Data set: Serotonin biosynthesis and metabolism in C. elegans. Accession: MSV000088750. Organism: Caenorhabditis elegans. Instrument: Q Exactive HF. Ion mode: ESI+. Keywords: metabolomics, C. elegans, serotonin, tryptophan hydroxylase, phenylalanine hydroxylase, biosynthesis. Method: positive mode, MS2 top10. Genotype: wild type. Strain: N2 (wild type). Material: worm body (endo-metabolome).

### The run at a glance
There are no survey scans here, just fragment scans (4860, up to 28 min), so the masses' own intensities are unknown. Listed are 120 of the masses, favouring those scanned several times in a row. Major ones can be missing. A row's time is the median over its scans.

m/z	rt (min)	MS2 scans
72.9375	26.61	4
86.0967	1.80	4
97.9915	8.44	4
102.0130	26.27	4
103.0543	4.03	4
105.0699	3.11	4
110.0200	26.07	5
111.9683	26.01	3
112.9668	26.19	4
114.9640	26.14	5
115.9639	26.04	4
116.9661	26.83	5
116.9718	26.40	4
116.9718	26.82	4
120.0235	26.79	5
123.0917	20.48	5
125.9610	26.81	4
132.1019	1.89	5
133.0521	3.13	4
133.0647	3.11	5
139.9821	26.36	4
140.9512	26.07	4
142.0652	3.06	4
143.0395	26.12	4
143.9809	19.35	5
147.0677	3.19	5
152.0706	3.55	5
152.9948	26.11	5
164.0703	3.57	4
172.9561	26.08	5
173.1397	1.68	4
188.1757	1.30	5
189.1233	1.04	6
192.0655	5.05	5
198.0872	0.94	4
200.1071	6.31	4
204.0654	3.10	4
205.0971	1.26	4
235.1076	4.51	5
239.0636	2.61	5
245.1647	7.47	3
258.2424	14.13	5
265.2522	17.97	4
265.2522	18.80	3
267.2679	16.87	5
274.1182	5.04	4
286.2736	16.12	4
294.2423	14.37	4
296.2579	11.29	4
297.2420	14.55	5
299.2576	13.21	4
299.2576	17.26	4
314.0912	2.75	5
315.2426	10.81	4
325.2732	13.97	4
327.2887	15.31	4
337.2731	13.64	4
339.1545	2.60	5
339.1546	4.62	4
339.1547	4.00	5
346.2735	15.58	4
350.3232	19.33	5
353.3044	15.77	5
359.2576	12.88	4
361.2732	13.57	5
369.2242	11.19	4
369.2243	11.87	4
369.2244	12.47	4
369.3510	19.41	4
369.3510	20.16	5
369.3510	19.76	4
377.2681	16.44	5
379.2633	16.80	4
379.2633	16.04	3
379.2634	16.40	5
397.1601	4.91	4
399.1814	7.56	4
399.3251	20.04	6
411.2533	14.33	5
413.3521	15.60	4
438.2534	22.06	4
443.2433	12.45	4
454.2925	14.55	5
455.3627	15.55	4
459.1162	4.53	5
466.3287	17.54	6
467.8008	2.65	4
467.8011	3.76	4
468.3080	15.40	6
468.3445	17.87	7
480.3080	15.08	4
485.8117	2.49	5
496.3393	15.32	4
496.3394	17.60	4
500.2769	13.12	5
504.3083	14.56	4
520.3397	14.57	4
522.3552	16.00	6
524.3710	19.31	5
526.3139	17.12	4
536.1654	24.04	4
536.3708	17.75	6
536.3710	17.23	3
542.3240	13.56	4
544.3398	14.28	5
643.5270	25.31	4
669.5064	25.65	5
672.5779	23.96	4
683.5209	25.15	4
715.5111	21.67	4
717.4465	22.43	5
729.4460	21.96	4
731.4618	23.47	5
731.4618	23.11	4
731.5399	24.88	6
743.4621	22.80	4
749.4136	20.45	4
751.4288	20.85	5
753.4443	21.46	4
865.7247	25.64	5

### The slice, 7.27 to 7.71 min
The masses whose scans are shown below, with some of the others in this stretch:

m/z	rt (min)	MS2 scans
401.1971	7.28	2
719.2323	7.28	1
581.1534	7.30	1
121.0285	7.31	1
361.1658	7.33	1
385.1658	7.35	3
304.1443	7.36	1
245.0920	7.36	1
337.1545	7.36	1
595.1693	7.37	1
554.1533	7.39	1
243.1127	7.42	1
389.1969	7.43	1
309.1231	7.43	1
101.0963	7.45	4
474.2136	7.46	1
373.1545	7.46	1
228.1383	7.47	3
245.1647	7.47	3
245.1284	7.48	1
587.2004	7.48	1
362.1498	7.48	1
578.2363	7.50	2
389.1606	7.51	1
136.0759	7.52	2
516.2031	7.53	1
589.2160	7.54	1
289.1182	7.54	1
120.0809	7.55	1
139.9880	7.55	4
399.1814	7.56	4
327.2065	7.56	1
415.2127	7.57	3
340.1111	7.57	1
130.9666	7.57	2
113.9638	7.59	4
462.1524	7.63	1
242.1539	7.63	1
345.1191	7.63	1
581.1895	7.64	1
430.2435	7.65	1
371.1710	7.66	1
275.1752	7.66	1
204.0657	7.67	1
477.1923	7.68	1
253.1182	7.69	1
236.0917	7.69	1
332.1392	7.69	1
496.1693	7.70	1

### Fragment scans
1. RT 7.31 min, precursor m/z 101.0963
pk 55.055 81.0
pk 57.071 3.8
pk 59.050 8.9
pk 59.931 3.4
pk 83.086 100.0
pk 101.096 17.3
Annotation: Ion formula C6H13O+; adduct and structure open. Confidence 1.00.
Fragment ions: 55.055 C4H7+ (loss of C2H6O) | 59.050 C3H7O+ (loss of C3H6) | 83.086 C6H11+ (loss of H2O) | 101.096 C6H13O+ (precursor)

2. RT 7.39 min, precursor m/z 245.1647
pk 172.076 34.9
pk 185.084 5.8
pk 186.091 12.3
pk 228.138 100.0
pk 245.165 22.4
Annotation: Ion C15H21N2O+, likely [M+H]+ of C15H20N2O; structure open. Confidence 0.84.
Fragment ions: 172.076 C11H10NO+ (loss of C4H11N) | 186.091 C12H12NO+ (loss of C3H9N) | 228.138 C15H18NO+ (loss of NH3) | 245.165 C15H21N2O+ (precursor)

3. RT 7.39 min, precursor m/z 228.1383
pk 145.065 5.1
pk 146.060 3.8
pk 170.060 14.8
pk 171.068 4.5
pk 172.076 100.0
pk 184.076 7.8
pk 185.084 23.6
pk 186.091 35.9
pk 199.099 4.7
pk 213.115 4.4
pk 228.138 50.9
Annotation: Elutes with scan 2, and together they fit one molecule, C15H20N2O, as [M+H]+ there and [M+H-NH3]+ here. The ion is then C15H18NO+.
Fragment ions: 145.065 C10H9O+ (loss of C5H9N) | 170.060 C11H8NO+ (loss of C4H10) | 172.076 C11H10NO+ (loss of C4H8) | 184.076 C12H10NO+ (loss of C3H8) | 185.084 C12H11NO+• | 186.091 C12H12NO+ (loss of C3H6) | 228.138 C15H18NO+ (precursor)

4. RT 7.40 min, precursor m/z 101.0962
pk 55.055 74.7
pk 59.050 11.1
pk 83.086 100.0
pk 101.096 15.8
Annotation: Ion C6H13O+, likely [M+H]+ of C6H12O; structure open. Confidence 0.74.
Fragment ions: 55.055 C4H7+ (loss of C2H6O) | 59.050 C3H7O+ (loss of C3H6) | 83.086 C6H11+ (loss of H2O) | 101.096 C6H13O+ (precursor)

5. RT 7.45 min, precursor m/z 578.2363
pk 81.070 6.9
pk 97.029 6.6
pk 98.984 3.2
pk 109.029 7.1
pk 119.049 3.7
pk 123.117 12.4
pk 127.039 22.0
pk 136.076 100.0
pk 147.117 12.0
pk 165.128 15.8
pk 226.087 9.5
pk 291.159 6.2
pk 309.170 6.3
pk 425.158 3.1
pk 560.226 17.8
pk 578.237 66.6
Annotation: Ranked ion formulas (unconfirmed): C25H41NO12P+ 0.62; C30H37NNaO9+ 0.29. Assuming C25H41NO12P+: fragment formulas: 560.226 C25H39NO11P+, 309.170 C17H25O5+, 291.159 C17H23O4+, 226.087 C14H12NO2+, 165.128 C11H17O+, 147.117 C11H15+, 136.076 C8H10NO+, 127.039 C6H7O3+, 123.117 C9H15+, 109.029 C6H5O2+, 97.029 C5H5O2+, 81.070 C6H9+. Neutral losses: H2O to 560.226.

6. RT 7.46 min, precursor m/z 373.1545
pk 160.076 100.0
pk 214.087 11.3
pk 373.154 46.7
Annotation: Ion C23H21N2O3+, likely [M+H]+ of C23H20N2O3; structure open. Confidence 0.83.
Structure candidates for C23H20N2O3 [M+H]+, most likely first: 2-(5-methoxy-1H-indol-3-yl)-N-(4-phenoxyphenyl)acetamide, COc1ccc2[nH]cc(CC(=O)Nc3ccc(Oc4ccccc4)cc3)c2c1: 0.18 | 2-(3-oxo-1H-isoindol-2-yl)-N-(4-phenoxyphenyl)propanamide, CC(C(=O)Nc1ccc(Oc2ccccc2)cc1)N1Cc2ccccc2C1=O: 0.08 | 2-(5-methoxy-1H-indol-3-yl)-N-(2-phenoxyphenyl)acetamide, COc1ccc2[nH]cc(CC(=O)Nc3ccccc3Oc3ccccc3)c2c1: 0.06 | none of these: 0.68
Fragment ions: 160.076 C10H10NO+ | 214.087 C13H12NO2+ | 373.154 C23H21N2O3+ (precursor)

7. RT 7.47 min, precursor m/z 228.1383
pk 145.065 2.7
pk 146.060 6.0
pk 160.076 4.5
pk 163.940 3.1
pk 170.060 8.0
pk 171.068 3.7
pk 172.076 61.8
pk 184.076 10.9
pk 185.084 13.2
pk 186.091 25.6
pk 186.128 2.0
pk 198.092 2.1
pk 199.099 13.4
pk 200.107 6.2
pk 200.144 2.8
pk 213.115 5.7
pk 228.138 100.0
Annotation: Appears at about the same time as scan 2, and together they fit one molecule, C15H20N2O, as [M+H]+ there and [M+H-NH3]+ here. The ion is then C15H18NO+.
Fragment ions: 145.065 C10H9O+ (loss of C5H9N) | 146.060 C9H8NO+ (loss of C6H10) | 160.076 C10H10NO+ (loss of C5H8) | 170.060 C11H8NO+ (loss of C4H10) | 172.076 C11H10NO+ (loss of C4H8) | 184.076 C12H10NO+ (loss of C3H8) | 185.084 C12H11NO+• | 186.091 C12H12NO+ (loss of C3H6) | 199.099 C13H13NO+• | 200.107 C13H14NO+ (loss of C2H4) | 200.144 C14H18N+ (loss of CO) | 228.138 C15H18NO+ (precursor)

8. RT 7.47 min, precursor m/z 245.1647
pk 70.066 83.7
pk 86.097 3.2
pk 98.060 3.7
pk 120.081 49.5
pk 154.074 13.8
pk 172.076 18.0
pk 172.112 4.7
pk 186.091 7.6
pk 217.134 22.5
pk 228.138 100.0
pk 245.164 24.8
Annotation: Ion C15H21N2O+, likely [M+H]+ of C15H20N2O; structure open. Confidence 0.72.
Fragment ions: 70.066 C4H8N+ | 120.081 C8H10N+ | 172.076 C11H10NO+ (loss of C4H11N) | 172.112 C12H14N+ (loss of C3H7NO) | 186.091 C12H12NO+ (loss of C3H9N) | 217.134 C13H17N2O+ (loss of C2H4) | 228.138 C15H18NO+ (loss of NH3) | 245.164 C15H21N2O+ (precursor)

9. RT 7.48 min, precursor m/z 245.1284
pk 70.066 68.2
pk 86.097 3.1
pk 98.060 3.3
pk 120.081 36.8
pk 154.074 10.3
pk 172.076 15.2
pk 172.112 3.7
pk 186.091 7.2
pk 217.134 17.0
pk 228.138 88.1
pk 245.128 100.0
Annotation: Ion formula C14H17N2O2+; adduct and structure open. Confidence 1.00. Likely class: Carboxylic acids and derivatives.
Fragment ions: 70.066 C4H8N+ | 120.081 C8H10N+ | 154.074 C7H10N2O2+• | 172.076 C11H10NO+ (loss of C3H7NO) | 172.112 C12H14N+ (loss of C2H3NO2) | 186.091 C12H12NO+ (loss of C2H5NO) | 217.134 C13H17N2O+ (loss of CO) | 245.128 C14H17N2O2+ (precursor)

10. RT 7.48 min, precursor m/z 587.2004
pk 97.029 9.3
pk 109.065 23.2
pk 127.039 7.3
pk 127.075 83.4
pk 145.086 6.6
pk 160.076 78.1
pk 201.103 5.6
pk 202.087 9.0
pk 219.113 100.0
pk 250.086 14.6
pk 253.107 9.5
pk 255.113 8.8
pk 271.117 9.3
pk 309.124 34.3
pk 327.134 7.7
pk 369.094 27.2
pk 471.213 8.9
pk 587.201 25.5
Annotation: Ranked ion formulas (unconfirmed): C32H31N2O9+ 0.23. Small ions: 145.086 C7H13O3+, 127.075 C7H11O2+, 127.039 C6H7O3+, 109.065 C7H9O+, 97.029 C5H5O2+.

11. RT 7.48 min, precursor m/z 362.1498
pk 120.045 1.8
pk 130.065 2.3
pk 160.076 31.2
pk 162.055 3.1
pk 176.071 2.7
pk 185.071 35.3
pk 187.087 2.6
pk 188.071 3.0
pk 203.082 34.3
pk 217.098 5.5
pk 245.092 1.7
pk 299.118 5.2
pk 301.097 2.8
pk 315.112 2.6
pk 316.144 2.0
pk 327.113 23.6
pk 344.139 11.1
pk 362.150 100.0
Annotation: Ion C21H20N3O3+, likely [M+H]+ of C21H19N3O3; structure open. Confidence 0.94.
Structure candidates for C21H19N3O3 [M+H]+, most likely first: Indole-3-acetyl-L-tryptophan, O=C(Cc1c[nH]c2ccccc12)NC(Cc1c[nH]c2ccccc12)C(=O)O: 0.18 | O=CN(CCc1c[nH]c2ccc(O)cc12)C(=O)Cc1c[nH]c2ccccc12 (in silico): 0.13 | none of these: 0.69
Fragment ions: 120.045 C7H6NO+ | 130.065 C9H8N+ | 160.076 C10H10NO+ | 162.055 C9H8NO2+ | 176.071 C10H10NO2+ | 185.071 C11H9N2O+ | 187.087 C11H11N2O+ | 188.071 C11H10NO2+ | 203.082 C11H11N2O2+ | 217.098 C12H13N2O2+ | 245.092 C13H13N2O3+ | 299.118 C20H15N2O+ (loss of CH5NO2) | 301.097 C19H13N2O2+ (loss of C2H7NO) | 315.112 C20H15N2O2+ (loss of CH5NO) | 316.144 C20H18N3O+ (loss of CH2O2) | 327.113 C21H15N2O2+ (loss of H2O + NH3) | 344.139 C21H18N3O2+ (loss of H2O) | 362.150 C21H20N3O3+ (precursor)

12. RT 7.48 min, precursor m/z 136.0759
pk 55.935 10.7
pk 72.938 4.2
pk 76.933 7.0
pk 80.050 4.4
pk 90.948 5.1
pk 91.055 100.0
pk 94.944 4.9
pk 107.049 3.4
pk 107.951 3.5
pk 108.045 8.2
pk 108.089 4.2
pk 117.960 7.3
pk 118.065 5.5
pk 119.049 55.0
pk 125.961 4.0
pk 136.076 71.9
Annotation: Ion formula C8H10NO+; adduct and structure open. Confidence 1.00.
Fragment ions: 80.050 C5H6N+ (loss of C3H4O) | 91.055 C7H7+ (loss of CH3NO) | 108.045 C6H6NO+ (loss of C2H4) | 118.065 C8H8N+ (loss of H2O) | 119.049 C8H7O+ (loss of NH3) | 136.076 C8H10NO+ (precursor)

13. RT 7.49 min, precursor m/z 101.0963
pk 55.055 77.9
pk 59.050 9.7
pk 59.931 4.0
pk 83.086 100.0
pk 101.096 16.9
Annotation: Ion formula C6H13O+; adduct and structure open. Confidence 1.00.
Fragment ions: 55.055 C4H7+ (loss of C2H6O) | 59.050 C3H7O+ (loss of C3H6) | 83.086 C6H11+ (loss of H2O) | 101.096 C6H13O+ (precursor)

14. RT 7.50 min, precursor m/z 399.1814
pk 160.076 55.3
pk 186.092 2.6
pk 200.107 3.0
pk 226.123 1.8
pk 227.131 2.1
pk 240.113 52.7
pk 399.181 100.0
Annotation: Ion C24H23N4O2+, likely [M+H]+ of C24H22N4O2; structure open. Confidence 0.75.
Fragment ions: 160.076 C10H10NO+ | 186.092 C12H12NO+ | 200.107 C13H14NO+ | 240.113 C14H14N3O+ | 399.181 C24H23N4O2+ (precursor)

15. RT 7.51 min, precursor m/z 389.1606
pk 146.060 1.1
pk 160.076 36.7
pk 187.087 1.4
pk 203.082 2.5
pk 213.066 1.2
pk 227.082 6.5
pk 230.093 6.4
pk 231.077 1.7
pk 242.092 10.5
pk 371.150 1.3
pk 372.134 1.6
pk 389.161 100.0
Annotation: Ion C22H21N4O3+, likely [M+H]+ of C22H20N4O3; structure open. Confidence 0.94.
Structure candidates for C22H20N4O3 [M+H]+, most likely first: O=C(NCCc1c[nH]c2ccc(O)cc12)C1=NCCc2c1[nH]c1ccc(O)cc21 (in silico): 0.19 | none of these: 0.81
Fragment ions: 160.076 C10H10NO+ | 203.082 C11H11N2O2+ | 227.082 C13H11N2O2+ | 230.093 C12H12N3O2+ | 231.077 C12H11N2O3+ | 242.092 C13H12N3O2+ | 372.134 C22H18N3O3+ (loss of NH3) | 389.161 C22H21N4O3+ (precursor)

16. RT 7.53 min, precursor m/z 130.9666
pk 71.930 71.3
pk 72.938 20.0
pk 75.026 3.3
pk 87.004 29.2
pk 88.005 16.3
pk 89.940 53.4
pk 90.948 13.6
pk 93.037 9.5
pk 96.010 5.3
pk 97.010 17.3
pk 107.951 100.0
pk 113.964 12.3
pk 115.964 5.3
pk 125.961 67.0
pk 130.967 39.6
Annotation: Reads as iron adduct ion (FeC2H5NO2+). Confidence 0.97.

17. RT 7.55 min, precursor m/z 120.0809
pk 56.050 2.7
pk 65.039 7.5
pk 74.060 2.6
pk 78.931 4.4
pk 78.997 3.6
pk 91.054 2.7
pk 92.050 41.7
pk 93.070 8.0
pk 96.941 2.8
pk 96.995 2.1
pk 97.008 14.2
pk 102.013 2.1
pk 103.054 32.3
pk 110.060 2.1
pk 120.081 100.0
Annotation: Ion formula C8H10N+; adduct and structure open. Confidence 1.00.
Fragment ions: 56.050 C3H6N+ (loss of C5H4) | 65.039 C5H5+ (loss of C3H5N) | 91.054 C7H7+ (loss of CH3N) | 92.050 C6H6N+ (loss of C2H4) | 93.070 C7H9+ (loss of HCN) | 103.054 C8H7+ (loss of NH3) | 120.081 C8H10N+ (precursor)

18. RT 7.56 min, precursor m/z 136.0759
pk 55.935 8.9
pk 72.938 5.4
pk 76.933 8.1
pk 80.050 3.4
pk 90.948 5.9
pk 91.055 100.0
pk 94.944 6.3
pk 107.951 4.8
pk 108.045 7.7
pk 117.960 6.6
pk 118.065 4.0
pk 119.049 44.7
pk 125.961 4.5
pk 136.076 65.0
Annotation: Ion formula C8H10NO+; adduct and structure open. Confidence 1.00.
Fragment ions: 91.055 C7H7+ (loss of CH3NO) | 108.045 C6H6NO+ (loss of C2H4) | 119.049 C8H7O+ (loss of NH3) | 136.076 C8H10NO+ (precursor)

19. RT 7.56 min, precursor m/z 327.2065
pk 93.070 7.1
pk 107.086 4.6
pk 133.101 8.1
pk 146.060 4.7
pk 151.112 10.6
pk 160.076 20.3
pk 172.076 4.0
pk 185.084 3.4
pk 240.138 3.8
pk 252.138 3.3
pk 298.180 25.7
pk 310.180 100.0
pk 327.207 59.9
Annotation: Ion C20H27N2O2+, likely [M+H]+ of C20H26N2O2; structure open. Confidence 0.82.
Fragment ions: 93.070 C7H9+ | 107.086 C8H11+ | 133.101 C10H13+ | 146.060 C9H8NO+ | 151.112 C10H15O+ | 160.076 C10H10NO+ | 172.076 C11H10NO+ | 298.180 C19H24NO2+ (loss of CH3N) | 310.180 C20H24NO2+ (loss of NH3) | 327.207 C20H27N2O2+ (precursor)

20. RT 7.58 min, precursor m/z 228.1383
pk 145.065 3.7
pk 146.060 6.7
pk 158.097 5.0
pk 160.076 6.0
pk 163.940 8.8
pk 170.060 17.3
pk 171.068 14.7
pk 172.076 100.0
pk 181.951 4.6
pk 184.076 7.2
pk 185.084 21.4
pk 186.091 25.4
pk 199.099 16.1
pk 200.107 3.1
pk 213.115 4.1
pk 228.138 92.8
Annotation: Elutes with scan 2, and together they fit one molecule, C15H20N2O, as [M+H]+ there and [M+H-NH3]+ here. That would make the ion C15H18NO+.
Fragment ions: 146.060 C9H8NO+ (loss of C6H10) | 158.097 C11H12N+ (loss of C4H6O) | 160.076 C10H10NO+ (loss of C5H8) | 170.060 C11H8NO+ (loss of C4H10) | 171.068 C11H9NO+• | 172.076 C11H10NO+ (loss of C4H8) | 184.076 C12H10NO+ (loss of C3H8) | 185.084 C12H11NO+• | 186.091 C12H12NO+ (loss of C3H6) | 199.099 C13H13NO+• | 228.138 C15H18NO+ (precursor)

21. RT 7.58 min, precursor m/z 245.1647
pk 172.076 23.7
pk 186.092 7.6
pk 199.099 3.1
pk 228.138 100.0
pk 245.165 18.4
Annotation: Ion C15H21N2O+, likely [M+H]+ of C15H20N2O; structure open. Confidence 0.84.
Fragment ions: 172.076 C11H10NO+ (loss of C4H11N) | 186.092 C12H12NO+ (loss of C3H9N) | 228.138 C15H18NO+ (loss of NH3) | 245.165 C15H21N2O+ (precursor)

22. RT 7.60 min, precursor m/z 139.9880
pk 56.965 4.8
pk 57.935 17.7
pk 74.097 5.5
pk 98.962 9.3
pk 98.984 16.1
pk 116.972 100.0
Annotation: Likely inorganic or metal-containing ion. Confidence 0.80.

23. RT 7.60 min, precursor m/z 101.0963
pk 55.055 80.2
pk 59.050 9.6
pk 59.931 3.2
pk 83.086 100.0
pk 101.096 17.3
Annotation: Ion C6H13O+, likely [M+H]+ of C6H12O; structure open. Confidence 0.74.
Fragment ions: 55.055 C4H7+ (loss of C2H6O) | 59.050 C3H7O+ (loss of C3H6) | 83.086 C6H11+ (loss of H2O) | 101.096 C6H13O+ (precursor)

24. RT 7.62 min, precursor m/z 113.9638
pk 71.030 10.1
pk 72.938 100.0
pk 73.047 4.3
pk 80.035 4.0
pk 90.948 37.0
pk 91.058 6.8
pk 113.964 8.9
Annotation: Reads as iron adduct ion (FeC2H4NO+). Confidence 0.97.

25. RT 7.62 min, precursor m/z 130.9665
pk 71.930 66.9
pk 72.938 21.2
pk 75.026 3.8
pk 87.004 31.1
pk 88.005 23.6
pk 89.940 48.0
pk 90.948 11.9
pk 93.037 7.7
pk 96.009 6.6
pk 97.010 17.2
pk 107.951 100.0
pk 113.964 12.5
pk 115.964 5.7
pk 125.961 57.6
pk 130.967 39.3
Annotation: Reads as iron adduct ion (FeC2H5NO2+). Confidence 0.97.

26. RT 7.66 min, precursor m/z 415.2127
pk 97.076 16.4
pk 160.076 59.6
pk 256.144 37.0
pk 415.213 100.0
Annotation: Ranked ion formulas (unconfirmed): C25H27N4O2+ 0.75. If right, neutral C25H26N4O2, [M+H]+. Assuming C25H27N4O2+: assigned ions: 256.144 C15H18N3O+, 160.076 C10H10NO+, 97.076 C5H9N2+.

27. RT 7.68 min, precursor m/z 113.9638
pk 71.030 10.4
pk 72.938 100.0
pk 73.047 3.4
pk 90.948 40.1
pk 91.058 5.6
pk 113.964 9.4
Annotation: Reads as iron adduct ion (FeC2H4NO+). Confidence 0.97.

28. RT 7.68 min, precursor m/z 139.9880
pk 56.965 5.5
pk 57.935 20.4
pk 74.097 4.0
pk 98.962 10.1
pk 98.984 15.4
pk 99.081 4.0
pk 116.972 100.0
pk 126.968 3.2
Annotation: Likely inorganic or metal-containing ion. Confidence 0.80.

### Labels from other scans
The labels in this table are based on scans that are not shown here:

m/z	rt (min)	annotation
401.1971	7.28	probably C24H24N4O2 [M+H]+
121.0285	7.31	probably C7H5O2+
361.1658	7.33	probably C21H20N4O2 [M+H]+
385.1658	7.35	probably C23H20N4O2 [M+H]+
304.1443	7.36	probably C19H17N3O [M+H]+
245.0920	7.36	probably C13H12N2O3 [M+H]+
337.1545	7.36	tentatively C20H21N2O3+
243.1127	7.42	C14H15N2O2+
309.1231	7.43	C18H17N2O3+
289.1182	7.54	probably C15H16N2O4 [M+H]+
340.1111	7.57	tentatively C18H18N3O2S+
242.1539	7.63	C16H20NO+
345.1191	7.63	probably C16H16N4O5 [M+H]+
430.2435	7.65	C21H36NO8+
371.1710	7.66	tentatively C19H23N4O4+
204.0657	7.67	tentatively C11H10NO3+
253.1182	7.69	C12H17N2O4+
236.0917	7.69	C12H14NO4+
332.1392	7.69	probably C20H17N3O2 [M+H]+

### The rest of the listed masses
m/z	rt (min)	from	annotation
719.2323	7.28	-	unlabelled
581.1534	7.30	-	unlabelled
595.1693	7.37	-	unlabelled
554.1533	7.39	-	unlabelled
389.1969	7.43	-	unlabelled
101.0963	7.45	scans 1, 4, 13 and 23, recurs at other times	probably C6H12O [M+H]+ (perhaps background, or a peak's tail)
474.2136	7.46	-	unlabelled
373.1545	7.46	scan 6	probably C23H20N2O3 [M+H]+
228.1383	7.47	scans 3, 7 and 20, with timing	probably [M+H-NH3]+ of the molecule that gives 245.1647 (C15H20N2O)
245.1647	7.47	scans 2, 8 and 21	probably C15H20N2O [M+H]+
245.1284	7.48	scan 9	C14H17N2O2+
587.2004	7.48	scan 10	unlabelled
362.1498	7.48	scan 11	probably C21H19N3O3 [M+H]+
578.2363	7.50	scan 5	unlabelled
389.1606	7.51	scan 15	probably C22H20N4O3 [M+H]+
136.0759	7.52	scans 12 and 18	C8H10NO+
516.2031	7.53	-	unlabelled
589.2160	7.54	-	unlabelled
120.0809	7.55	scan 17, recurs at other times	C8H10N+ (perhaps background, or a peak's tail)
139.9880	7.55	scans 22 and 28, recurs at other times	probably an inorganic or metal-containing ion (perhaps background, or a peak's tail)
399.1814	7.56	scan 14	probably C24H22N4O2 [M+H]+
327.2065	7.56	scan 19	probably C20H26N2O2 [M+H]+
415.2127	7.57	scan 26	unlabelled
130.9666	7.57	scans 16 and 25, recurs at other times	probably an iron adduct ion (perhaps background, or a peak's tail)
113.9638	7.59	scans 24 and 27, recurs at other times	probably an iron adduct ion (perhaps background, or a peak's tail)
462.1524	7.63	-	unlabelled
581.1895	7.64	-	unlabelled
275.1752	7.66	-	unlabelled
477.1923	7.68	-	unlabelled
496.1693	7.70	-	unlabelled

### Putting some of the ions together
- At 7.47 min, 2 masses probably come from one molecule, C15H20N2O: 245.1647 [M+H]+ and 228.1383 [M+H-NH3]+.